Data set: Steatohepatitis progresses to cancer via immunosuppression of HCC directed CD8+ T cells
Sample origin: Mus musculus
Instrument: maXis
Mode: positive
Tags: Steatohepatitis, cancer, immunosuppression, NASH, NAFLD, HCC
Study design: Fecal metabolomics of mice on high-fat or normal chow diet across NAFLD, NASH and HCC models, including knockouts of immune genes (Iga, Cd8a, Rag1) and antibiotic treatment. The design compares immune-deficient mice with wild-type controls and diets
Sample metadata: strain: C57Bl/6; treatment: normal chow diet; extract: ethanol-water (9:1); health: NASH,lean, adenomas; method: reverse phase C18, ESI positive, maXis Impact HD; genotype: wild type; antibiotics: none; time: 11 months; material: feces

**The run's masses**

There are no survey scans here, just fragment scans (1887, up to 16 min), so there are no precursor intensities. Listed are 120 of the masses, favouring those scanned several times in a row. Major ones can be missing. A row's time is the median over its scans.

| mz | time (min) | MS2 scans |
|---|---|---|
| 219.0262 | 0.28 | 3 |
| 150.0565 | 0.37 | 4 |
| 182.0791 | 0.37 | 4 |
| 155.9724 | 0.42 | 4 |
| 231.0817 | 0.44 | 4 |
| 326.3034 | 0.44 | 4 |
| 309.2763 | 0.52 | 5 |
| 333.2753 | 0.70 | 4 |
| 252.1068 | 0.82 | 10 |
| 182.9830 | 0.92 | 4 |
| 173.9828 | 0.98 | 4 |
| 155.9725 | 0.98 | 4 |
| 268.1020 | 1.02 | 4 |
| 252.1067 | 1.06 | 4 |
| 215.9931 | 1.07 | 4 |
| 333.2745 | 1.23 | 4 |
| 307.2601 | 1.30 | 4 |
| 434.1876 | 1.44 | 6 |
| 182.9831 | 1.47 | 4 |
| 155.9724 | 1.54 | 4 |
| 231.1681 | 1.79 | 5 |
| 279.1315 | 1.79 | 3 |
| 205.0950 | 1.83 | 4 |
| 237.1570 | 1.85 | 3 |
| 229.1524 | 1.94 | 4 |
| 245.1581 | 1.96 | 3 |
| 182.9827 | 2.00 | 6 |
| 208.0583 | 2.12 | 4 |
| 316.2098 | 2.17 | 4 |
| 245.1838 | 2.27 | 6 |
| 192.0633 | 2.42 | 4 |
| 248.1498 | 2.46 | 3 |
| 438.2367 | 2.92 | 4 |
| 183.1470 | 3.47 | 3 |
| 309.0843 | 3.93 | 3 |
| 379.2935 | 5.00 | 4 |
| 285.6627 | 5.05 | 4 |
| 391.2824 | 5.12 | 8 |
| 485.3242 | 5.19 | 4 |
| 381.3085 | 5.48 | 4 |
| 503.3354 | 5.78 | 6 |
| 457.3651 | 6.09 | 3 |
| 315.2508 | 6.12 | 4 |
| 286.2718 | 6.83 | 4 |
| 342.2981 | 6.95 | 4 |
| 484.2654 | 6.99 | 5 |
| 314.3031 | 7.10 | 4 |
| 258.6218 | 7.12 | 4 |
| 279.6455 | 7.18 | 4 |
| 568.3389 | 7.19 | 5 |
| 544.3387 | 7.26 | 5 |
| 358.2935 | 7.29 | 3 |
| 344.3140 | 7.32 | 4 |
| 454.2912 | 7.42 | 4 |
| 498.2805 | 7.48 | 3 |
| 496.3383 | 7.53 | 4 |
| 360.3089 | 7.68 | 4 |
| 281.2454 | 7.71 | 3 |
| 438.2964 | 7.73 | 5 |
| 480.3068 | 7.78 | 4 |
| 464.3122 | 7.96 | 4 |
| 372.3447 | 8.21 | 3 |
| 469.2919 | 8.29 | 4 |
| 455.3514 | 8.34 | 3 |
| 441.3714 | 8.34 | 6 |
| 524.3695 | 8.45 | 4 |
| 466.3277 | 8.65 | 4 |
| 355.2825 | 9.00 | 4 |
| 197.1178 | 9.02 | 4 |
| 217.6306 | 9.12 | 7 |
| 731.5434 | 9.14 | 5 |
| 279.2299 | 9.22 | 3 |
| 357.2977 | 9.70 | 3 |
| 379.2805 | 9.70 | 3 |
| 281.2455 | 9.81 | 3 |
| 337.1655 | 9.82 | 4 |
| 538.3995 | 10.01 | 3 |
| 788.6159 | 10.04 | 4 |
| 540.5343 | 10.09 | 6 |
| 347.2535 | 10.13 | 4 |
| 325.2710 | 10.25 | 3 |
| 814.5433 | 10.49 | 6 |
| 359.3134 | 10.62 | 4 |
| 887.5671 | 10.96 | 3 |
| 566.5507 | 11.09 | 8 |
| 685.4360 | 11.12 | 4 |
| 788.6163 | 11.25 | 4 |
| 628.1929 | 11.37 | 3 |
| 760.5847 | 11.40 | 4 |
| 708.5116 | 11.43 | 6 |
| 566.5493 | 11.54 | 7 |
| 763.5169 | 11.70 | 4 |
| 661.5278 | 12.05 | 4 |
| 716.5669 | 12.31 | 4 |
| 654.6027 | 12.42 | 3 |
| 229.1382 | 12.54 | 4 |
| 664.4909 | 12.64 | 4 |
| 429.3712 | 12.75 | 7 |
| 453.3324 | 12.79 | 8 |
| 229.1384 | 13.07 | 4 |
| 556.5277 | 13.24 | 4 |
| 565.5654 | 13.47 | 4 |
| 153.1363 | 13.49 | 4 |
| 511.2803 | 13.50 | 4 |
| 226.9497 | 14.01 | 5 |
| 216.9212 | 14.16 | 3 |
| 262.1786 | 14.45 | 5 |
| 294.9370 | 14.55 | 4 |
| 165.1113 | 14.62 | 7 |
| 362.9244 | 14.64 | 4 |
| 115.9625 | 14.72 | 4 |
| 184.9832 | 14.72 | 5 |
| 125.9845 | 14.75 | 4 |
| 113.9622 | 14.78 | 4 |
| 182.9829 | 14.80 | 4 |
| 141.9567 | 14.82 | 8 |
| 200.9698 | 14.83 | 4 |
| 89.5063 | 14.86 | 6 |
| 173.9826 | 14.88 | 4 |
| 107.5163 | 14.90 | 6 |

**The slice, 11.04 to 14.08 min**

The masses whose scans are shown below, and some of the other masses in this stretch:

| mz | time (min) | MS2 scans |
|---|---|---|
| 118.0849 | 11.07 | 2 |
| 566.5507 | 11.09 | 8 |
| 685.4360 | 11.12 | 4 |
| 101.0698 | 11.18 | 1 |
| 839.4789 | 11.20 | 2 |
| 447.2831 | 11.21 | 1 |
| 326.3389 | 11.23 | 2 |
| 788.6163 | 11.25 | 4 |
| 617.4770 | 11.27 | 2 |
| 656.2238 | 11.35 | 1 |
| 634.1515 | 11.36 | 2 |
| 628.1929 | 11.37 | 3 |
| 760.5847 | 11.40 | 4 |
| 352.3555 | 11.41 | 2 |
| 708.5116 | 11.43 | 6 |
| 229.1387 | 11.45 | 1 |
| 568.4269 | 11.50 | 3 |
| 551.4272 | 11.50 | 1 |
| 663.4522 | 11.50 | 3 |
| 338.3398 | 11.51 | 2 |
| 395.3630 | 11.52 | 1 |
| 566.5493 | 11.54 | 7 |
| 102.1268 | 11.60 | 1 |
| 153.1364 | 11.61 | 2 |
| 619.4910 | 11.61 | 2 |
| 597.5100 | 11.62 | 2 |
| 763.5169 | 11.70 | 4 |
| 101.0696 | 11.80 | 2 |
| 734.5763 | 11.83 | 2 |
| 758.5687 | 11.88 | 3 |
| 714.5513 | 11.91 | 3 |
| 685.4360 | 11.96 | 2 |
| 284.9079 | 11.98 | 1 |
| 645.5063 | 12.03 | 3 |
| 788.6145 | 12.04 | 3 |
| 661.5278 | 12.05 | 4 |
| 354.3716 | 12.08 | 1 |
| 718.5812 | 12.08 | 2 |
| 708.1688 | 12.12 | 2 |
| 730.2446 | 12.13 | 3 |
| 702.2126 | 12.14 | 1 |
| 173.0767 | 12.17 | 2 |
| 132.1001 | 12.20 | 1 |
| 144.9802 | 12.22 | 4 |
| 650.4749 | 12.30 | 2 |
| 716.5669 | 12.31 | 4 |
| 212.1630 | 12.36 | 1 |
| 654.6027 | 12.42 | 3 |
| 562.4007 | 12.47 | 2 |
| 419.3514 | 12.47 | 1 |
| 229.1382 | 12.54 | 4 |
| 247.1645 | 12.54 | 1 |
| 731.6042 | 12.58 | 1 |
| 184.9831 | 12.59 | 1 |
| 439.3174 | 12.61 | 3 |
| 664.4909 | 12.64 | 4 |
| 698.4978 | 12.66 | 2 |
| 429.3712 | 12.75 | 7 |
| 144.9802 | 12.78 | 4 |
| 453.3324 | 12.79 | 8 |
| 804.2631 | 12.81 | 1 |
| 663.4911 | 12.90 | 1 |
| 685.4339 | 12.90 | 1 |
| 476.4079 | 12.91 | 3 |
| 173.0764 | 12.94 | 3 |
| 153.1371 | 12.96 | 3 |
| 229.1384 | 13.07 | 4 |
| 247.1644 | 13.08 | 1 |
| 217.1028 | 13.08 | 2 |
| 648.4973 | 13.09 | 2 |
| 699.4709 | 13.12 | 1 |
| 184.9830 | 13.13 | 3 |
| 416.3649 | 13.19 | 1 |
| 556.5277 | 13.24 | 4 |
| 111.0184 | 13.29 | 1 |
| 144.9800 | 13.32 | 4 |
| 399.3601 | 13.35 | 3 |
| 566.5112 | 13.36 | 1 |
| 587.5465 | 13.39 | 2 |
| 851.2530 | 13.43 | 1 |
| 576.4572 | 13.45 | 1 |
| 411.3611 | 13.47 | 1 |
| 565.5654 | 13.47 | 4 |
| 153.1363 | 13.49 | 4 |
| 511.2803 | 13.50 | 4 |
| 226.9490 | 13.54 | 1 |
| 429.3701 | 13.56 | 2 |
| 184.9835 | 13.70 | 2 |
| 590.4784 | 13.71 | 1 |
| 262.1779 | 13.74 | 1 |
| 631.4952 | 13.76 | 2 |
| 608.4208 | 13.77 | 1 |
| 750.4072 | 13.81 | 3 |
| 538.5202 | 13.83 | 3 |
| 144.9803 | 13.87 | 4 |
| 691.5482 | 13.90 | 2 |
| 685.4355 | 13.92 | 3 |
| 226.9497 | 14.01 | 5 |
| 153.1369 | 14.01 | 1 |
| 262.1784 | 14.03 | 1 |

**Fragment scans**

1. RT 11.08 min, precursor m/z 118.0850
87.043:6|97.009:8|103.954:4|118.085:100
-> Tentative composition C5H12NO2+. This scan alone may not settle the call.

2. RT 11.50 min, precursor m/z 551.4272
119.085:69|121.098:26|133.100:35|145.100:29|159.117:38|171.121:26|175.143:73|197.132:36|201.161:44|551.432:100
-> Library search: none. Formula: undetermined.

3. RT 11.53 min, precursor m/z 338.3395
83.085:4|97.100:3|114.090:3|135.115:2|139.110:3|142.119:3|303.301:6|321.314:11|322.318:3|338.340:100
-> The ion is C22H44NO+. Estimated probability 1.00. Class: Fatty Acyls.

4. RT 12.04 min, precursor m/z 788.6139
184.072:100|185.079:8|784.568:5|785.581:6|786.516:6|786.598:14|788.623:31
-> Ion C44H87NO8P+, likely [M+H]+ of C44H86NO8P; structure open. Estimated probability 0.89. Class: Glycerophospholipids.

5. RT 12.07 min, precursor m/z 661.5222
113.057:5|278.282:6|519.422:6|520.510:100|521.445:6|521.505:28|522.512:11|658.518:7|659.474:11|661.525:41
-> Tentatively the lipid PE-Cer 34:1;O2 (C36H73N2O6P, [M+H]+). This scan alone may not settle the call. Estimated probability 0.52.

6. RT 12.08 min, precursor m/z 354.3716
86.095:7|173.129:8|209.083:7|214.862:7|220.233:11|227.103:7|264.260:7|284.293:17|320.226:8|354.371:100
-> Tentative composition C23H48NO+. This scan alone may not settle the call.

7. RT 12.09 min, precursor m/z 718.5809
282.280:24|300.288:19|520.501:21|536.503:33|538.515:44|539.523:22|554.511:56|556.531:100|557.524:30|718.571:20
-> Ion C40H80NO9+, likely [M+H]+ of C40H79NO9; structure open. Estimated probability 0.77.

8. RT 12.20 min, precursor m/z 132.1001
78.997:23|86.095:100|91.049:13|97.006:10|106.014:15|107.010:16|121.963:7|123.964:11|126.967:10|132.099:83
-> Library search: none. Formula: undetermined. Mass differences fit CH2O2 to 86.095. Small ions: 86.095 C5H12N+. Commonly read as 86.095 (leucine or isoleucine immonium), though other structures fit.

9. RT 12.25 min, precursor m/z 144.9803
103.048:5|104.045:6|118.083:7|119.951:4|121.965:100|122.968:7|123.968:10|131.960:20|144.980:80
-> Reads as inorganic or metal-containing ion. Estimated probability 0.80.

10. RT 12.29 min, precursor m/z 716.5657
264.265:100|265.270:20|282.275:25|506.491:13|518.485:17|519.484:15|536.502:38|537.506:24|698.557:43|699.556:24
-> The ion is C40H78NO9+. Some main peaks are unassigned, so the spectrum may be mixed.

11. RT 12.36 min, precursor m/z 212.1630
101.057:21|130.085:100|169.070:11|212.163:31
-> Ion C12H22NO2+, likely [M+H]+ of C12H21NO2; structure open. This scan alone may not settle the call. Estimated probability 0.81.

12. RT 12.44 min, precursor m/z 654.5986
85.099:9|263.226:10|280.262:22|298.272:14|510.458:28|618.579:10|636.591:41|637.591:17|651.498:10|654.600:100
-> Tentative composition C40H80NO5+. This scan alone may not settle the call.

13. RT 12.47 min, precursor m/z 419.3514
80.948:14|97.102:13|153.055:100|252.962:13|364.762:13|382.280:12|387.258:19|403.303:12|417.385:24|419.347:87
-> Tentative composition C27H47O3+.

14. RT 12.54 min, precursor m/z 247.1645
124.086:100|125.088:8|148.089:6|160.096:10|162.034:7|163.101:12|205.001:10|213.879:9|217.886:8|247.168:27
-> Tentative composition C12H19N6+. This scan alone may not settle the call. Estimated probability 0.85.

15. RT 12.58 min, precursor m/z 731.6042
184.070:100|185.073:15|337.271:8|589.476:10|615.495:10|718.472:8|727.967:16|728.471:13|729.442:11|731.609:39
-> The ion is C41H84N2O6P+.

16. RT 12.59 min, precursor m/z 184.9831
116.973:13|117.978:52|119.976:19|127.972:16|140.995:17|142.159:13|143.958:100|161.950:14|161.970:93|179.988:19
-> Reads as inorganic or metal-containing ion. Estimated probability 0.80.

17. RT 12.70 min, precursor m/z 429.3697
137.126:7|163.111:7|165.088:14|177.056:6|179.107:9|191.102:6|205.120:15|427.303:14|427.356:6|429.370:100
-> The ion is C29H49O2+. This scan alone may not settle the call.

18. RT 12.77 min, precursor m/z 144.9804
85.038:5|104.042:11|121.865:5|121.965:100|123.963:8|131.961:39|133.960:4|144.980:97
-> Reads as inorganic or metal-containing ion. Estimated probability 0.80.

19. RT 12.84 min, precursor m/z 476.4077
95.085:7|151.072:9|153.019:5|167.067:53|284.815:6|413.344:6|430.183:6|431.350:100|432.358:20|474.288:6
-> Tentative composition C30H54NO3+. This scan alone may not settle the call. Estimated probability 0.67.

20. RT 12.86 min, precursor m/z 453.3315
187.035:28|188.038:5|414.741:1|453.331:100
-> Tentative composition C30H45O3+. This scan alone may not settle the call.

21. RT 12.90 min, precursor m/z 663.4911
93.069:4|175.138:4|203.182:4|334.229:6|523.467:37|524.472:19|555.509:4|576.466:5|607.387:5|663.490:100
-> Ion C36H72O8P+, likely [M+H]+ of C36H71O8P; structure open. This scan alone may not settle the call. Estimated probability 0.80.
Chance of each structure for C36H71O8P [M+H]+: CCCCCCCCCCCCCCC(=O)OCC(COP(=O)(O)OCCC)OC(=O)CCCCCCCCCCCCCC: 0.25; CCCCCCCCCCCCCCCC(=O)OCC(COP(=O)(O)OCCC)OC(=O)CCCCCCCCCCCCC: 0.24; something else: 0.51

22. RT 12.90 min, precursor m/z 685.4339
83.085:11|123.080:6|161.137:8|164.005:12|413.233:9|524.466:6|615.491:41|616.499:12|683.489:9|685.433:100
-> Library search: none. Formula: undetermined. Small ions: 83.085 C6H11+.

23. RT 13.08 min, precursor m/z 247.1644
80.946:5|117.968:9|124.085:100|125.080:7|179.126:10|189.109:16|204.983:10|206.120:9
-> Tentative composition C12H19N6+. This scan alone may not settle the call. Some main peaks are unassigned, so the spectrum may be mixed.

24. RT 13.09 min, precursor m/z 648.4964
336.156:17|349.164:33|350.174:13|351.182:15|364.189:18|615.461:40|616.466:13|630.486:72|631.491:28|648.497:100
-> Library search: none. Formula candidates: C37H66N3O6+, score 0.21. Mass differences fit H2O to 630.486.

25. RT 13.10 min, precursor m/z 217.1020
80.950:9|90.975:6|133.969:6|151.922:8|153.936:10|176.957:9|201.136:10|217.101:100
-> Reads as inorganic or metal-containing ion. This scan alone may not settle the call. Estimated probability 0.74.

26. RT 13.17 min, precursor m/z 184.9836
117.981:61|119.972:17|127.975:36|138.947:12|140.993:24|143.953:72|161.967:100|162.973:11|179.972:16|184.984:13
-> Reads as inorganic or metal-containing ion. Estimated probability 0.80.

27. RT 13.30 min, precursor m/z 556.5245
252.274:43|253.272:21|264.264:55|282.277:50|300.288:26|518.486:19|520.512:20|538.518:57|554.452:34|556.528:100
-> Tentative composition C34H70NO4+. This scan alone may not settle the call. Some main peaks are unassigned, so the spectrum may be mixed.

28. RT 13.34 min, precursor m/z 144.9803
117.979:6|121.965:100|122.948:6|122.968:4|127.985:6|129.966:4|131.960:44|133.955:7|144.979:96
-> Reads as inorganic or metal-containing ion. Estimated probability 0.80.

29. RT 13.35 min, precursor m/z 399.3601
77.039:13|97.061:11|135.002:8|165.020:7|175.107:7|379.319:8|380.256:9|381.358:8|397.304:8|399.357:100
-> Tentative composition C28H47O+. This scan alone may not settle the call.

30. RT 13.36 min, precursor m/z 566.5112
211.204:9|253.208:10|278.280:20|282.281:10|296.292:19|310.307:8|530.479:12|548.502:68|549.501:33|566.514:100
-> Tentatively the lipid Cer 35:2;O3 (C35H67NO4, [M+H]+). Estimated probability 0.58.

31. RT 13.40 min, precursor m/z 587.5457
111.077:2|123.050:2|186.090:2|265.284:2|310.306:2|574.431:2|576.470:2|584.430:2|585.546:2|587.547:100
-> The ion is C36H72N2NaO2+. This ion alone may not settle the call.

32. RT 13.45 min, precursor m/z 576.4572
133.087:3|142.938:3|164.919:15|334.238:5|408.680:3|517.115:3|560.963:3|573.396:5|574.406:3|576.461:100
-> Tentative composition C33H63NNaO5+. This ion alone may not settle the call.

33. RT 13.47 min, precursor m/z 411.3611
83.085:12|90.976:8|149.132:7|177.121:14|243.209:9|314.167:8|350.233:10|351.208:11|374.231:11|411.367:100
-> The ion is C29H47O+. This scan alone may not settle the call.

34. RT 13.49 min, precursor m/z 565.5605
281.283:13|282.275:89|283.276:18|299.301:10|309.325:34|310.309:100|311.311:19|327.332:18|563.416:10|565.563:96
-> The ion is C36H73N2O2+. This scan alone may not settle the call.

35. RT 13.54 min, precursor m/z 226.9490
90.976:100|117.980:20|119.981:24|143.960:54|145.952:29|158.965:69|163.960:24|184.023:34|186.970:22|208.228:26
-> Reads as salt cluster ion. This scan alone may not settle the call. Estimated probability 0.73.

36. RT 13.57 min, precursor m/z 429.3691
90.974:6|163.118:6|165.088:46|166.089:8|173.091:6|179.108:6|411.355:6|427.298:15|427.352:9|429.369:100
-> The ion is C29H49O2+. This scan alone may not settle the call.

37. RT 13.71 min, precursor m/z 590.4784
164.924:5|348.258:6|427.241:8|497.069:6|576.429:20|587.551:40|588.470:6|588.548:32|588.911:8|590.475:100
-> Tentative composition C34H65NNaO5+. This scan alone may not settle the call.

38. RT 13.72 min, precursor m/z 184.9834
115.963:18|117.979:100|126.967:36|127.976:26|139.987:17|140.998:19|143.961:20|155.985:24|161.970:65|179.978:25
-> Reads as inorganic or metal-containing ion. Estimated probability 0.80.

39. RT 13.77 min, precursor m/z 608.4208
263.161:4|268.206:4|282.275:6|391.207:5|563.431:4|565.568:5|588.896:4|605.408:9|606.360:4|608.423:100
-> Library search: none. Formula: undetermined.

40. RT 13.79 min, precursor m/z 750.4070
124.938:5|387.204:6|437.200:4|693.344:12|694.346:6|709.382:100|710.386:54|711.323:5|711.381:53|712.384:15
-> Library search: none. Formula candidates: C39H60NO13+, score 0.23.

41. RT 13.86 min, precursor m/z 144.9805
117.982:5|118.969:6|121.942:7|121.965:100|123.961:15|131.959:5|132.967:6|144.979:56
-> Reads as inorganic or metal-containing ion. Estimated probability 0.80.

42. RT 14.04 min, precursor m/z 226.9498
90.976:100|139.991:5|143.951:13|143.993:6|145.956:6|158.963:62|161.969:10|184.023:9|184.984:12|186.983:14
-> Reads as salt cluster ion. Estimated probability 0.80.

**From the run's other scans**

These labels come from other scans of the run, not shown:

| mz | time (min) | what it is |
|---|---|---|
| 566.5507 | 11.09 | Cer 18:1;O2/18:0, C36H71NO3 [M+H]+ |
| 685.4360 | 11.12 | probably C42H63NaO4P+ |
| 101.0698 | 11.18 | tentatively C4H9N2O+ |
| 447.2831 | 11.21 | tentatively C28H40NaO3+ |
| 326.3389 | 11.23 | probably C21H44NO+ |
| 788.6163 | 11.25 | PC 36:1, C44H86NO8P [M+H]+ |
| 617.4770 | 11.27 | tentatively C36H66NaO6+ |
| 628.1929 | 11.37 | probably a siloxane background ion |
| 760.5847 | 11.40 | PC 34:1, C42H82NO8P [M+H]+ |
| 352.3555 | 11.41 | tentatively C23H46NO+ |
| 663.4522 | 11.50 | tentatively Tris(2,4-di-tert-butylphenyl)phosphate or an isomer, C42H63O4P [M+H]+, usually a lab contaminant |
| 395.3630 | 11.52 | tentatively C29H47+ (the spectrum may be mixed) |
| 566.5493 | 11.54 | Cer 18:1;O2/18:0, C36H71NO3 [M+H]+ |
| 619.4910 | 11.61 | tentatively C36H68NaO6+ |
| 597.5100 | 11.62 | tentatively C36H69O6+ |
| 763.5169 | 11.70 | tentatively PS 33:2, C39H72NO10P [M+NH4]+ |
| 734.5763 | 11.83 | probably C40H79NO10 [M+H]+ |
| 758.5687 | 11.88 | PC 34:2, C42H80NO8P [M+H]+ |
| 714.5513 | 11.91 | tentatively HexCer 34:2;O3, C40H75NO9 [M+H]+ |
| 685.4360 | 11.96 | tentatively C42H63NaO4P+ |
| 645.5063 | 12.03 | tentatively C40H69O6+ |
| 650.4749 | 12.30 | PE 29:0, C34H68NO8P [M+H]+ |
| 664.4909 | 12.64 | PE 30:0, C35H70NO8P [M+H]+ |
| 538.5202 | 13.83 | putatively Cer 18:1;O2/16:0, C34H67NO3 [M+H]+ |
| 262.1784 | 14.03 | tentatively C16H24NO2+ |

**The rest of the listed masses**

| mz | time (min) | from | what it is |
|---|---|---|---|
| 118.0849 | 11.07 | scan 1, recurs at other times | tentatively C5H12NO2+ (perhaps background, or a peak's tail) |
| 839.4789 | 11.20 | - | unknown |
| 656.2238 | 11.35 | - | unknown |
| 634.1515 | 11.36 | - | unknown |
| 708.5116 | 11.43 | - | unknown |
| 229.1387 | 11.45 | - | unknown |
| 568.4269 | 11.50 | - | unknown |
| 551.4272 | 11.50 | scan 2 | unknown |
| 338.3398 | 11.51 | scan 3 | C22H44NO+ |
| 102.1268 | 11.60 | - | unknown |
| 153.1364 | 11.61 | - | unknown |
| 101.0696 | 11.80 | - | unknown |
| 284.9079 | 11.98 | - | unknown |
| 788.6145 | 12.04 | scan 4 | probably C44H86NO8P [M+H]+ |
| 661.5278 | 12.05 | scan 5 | tentatively PE-Cer 34:1;O2, C36H73N2O6P [M+H]+ |
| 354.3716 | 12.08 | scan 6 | tentatively C23H48NO+ |
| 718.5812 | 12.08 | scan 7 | probably C40H79NO9 [M+H]+ |
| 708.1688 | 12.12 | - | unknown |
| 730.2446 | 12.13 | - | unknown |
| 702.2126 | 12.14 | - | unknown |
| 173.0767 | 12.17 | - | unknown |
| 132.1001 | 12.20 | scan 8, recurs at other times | unknown (perhaps background, or a peak's tail) |
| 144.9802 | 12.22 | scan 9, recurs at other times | probably an inorganic or metal-containing ion (perhaps background, or a peak's tail) |
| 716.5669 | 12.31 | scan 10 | probably C40H78NO9+ (the spectrum may be mixed) |
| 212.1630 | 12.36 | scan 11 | probably C12H21NO2 [M+H]+ |
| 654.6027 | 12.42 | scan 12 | tentatively C40H80NO5+ |
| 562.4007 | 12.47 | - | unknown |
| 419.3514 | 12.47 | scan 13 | tentatively C27H47O3+ |
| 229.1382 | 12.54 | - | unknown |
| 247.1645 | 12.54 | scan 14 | tentatively C12H19N6+ |
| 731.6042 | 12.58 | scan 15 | probably C41H84N2O6P+ |
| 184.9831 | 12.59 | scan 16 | probably an inorganic or metal-containing ion |
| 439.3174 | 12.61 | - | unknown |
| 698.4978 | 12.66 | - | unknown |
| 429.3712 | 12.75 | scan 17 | probably C29H49O2+ |
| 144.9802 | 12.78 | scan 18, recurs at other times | probably an inorganic or metal-containing ion (perhaps background, or a peak's tail) |
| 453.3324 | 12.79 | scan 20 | tentatively C30H45O3+ |
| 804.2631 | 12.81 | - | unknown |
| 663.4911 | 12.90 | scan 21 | probably C36H71O8P [M+H]+ |
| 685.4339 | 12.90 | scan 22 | unknown |
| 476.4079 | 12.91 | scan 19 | tentatively C30H54NO3+ |
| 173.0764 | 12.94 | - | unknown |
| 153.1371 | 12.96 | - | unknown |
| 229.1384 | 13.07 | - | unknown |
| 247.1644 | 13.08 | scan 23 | tentatively C12H19N6+ (the spectrum may be mixed) |
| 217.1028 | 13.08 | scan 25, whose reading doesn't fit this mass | unknown |
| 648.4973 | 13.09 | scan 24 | unknown |
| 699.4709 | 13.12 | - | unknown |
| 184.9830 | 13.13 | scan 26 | probably an inorganic or metal-containing ion |
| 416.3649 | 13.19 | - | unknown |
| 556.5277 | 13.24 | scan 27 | tentatively C34H70NO4+ (the spectrum may be mixed) |
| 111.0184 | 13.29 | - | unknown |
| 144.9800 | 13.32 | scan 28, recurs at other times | probably an inorganic or metal-containing ion (perhaps background, or a peak's tail) |
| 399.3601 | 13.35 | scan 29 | tentatively C28H47O+ |
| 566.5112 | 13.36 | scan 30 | tentatively Cer 35:2;O3, C35H67NO4 [M+H]+ |
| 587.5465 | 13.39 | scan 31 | probably C36H72N2NaO2+ |
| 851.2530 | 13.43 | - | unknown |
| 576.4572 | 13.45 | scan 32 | tentatively C33H63NNaO5+ |
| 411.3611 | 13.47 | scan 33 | probably C29H47O+ |
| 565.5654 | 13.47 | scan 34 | probably C36H73N2O2+ |
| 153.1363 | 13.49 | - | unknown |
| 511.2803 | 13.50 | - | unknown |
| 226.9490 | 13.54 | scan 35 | probably a salt cluster ion |
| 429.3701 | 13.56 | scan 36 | probably C29H49O2+ |
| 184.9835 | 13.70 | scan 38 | probably an inorganic or metal-containing ion |
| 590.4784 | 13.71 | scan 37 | tentatively C34H65NNaO5+ |
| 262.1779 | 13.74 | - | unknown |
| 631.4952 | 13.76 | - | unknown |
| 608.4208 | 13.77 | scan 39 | unknown |
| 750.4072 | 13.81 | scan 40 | unknown |
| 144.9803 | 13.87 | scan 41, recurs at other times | probably an inorganic or metal-containing ion (perhaps background, or a peak's tail) |
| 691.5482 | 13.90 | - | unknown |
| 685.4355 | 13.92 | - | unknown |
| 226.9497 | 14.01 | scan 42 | probably a salt cluster ion |
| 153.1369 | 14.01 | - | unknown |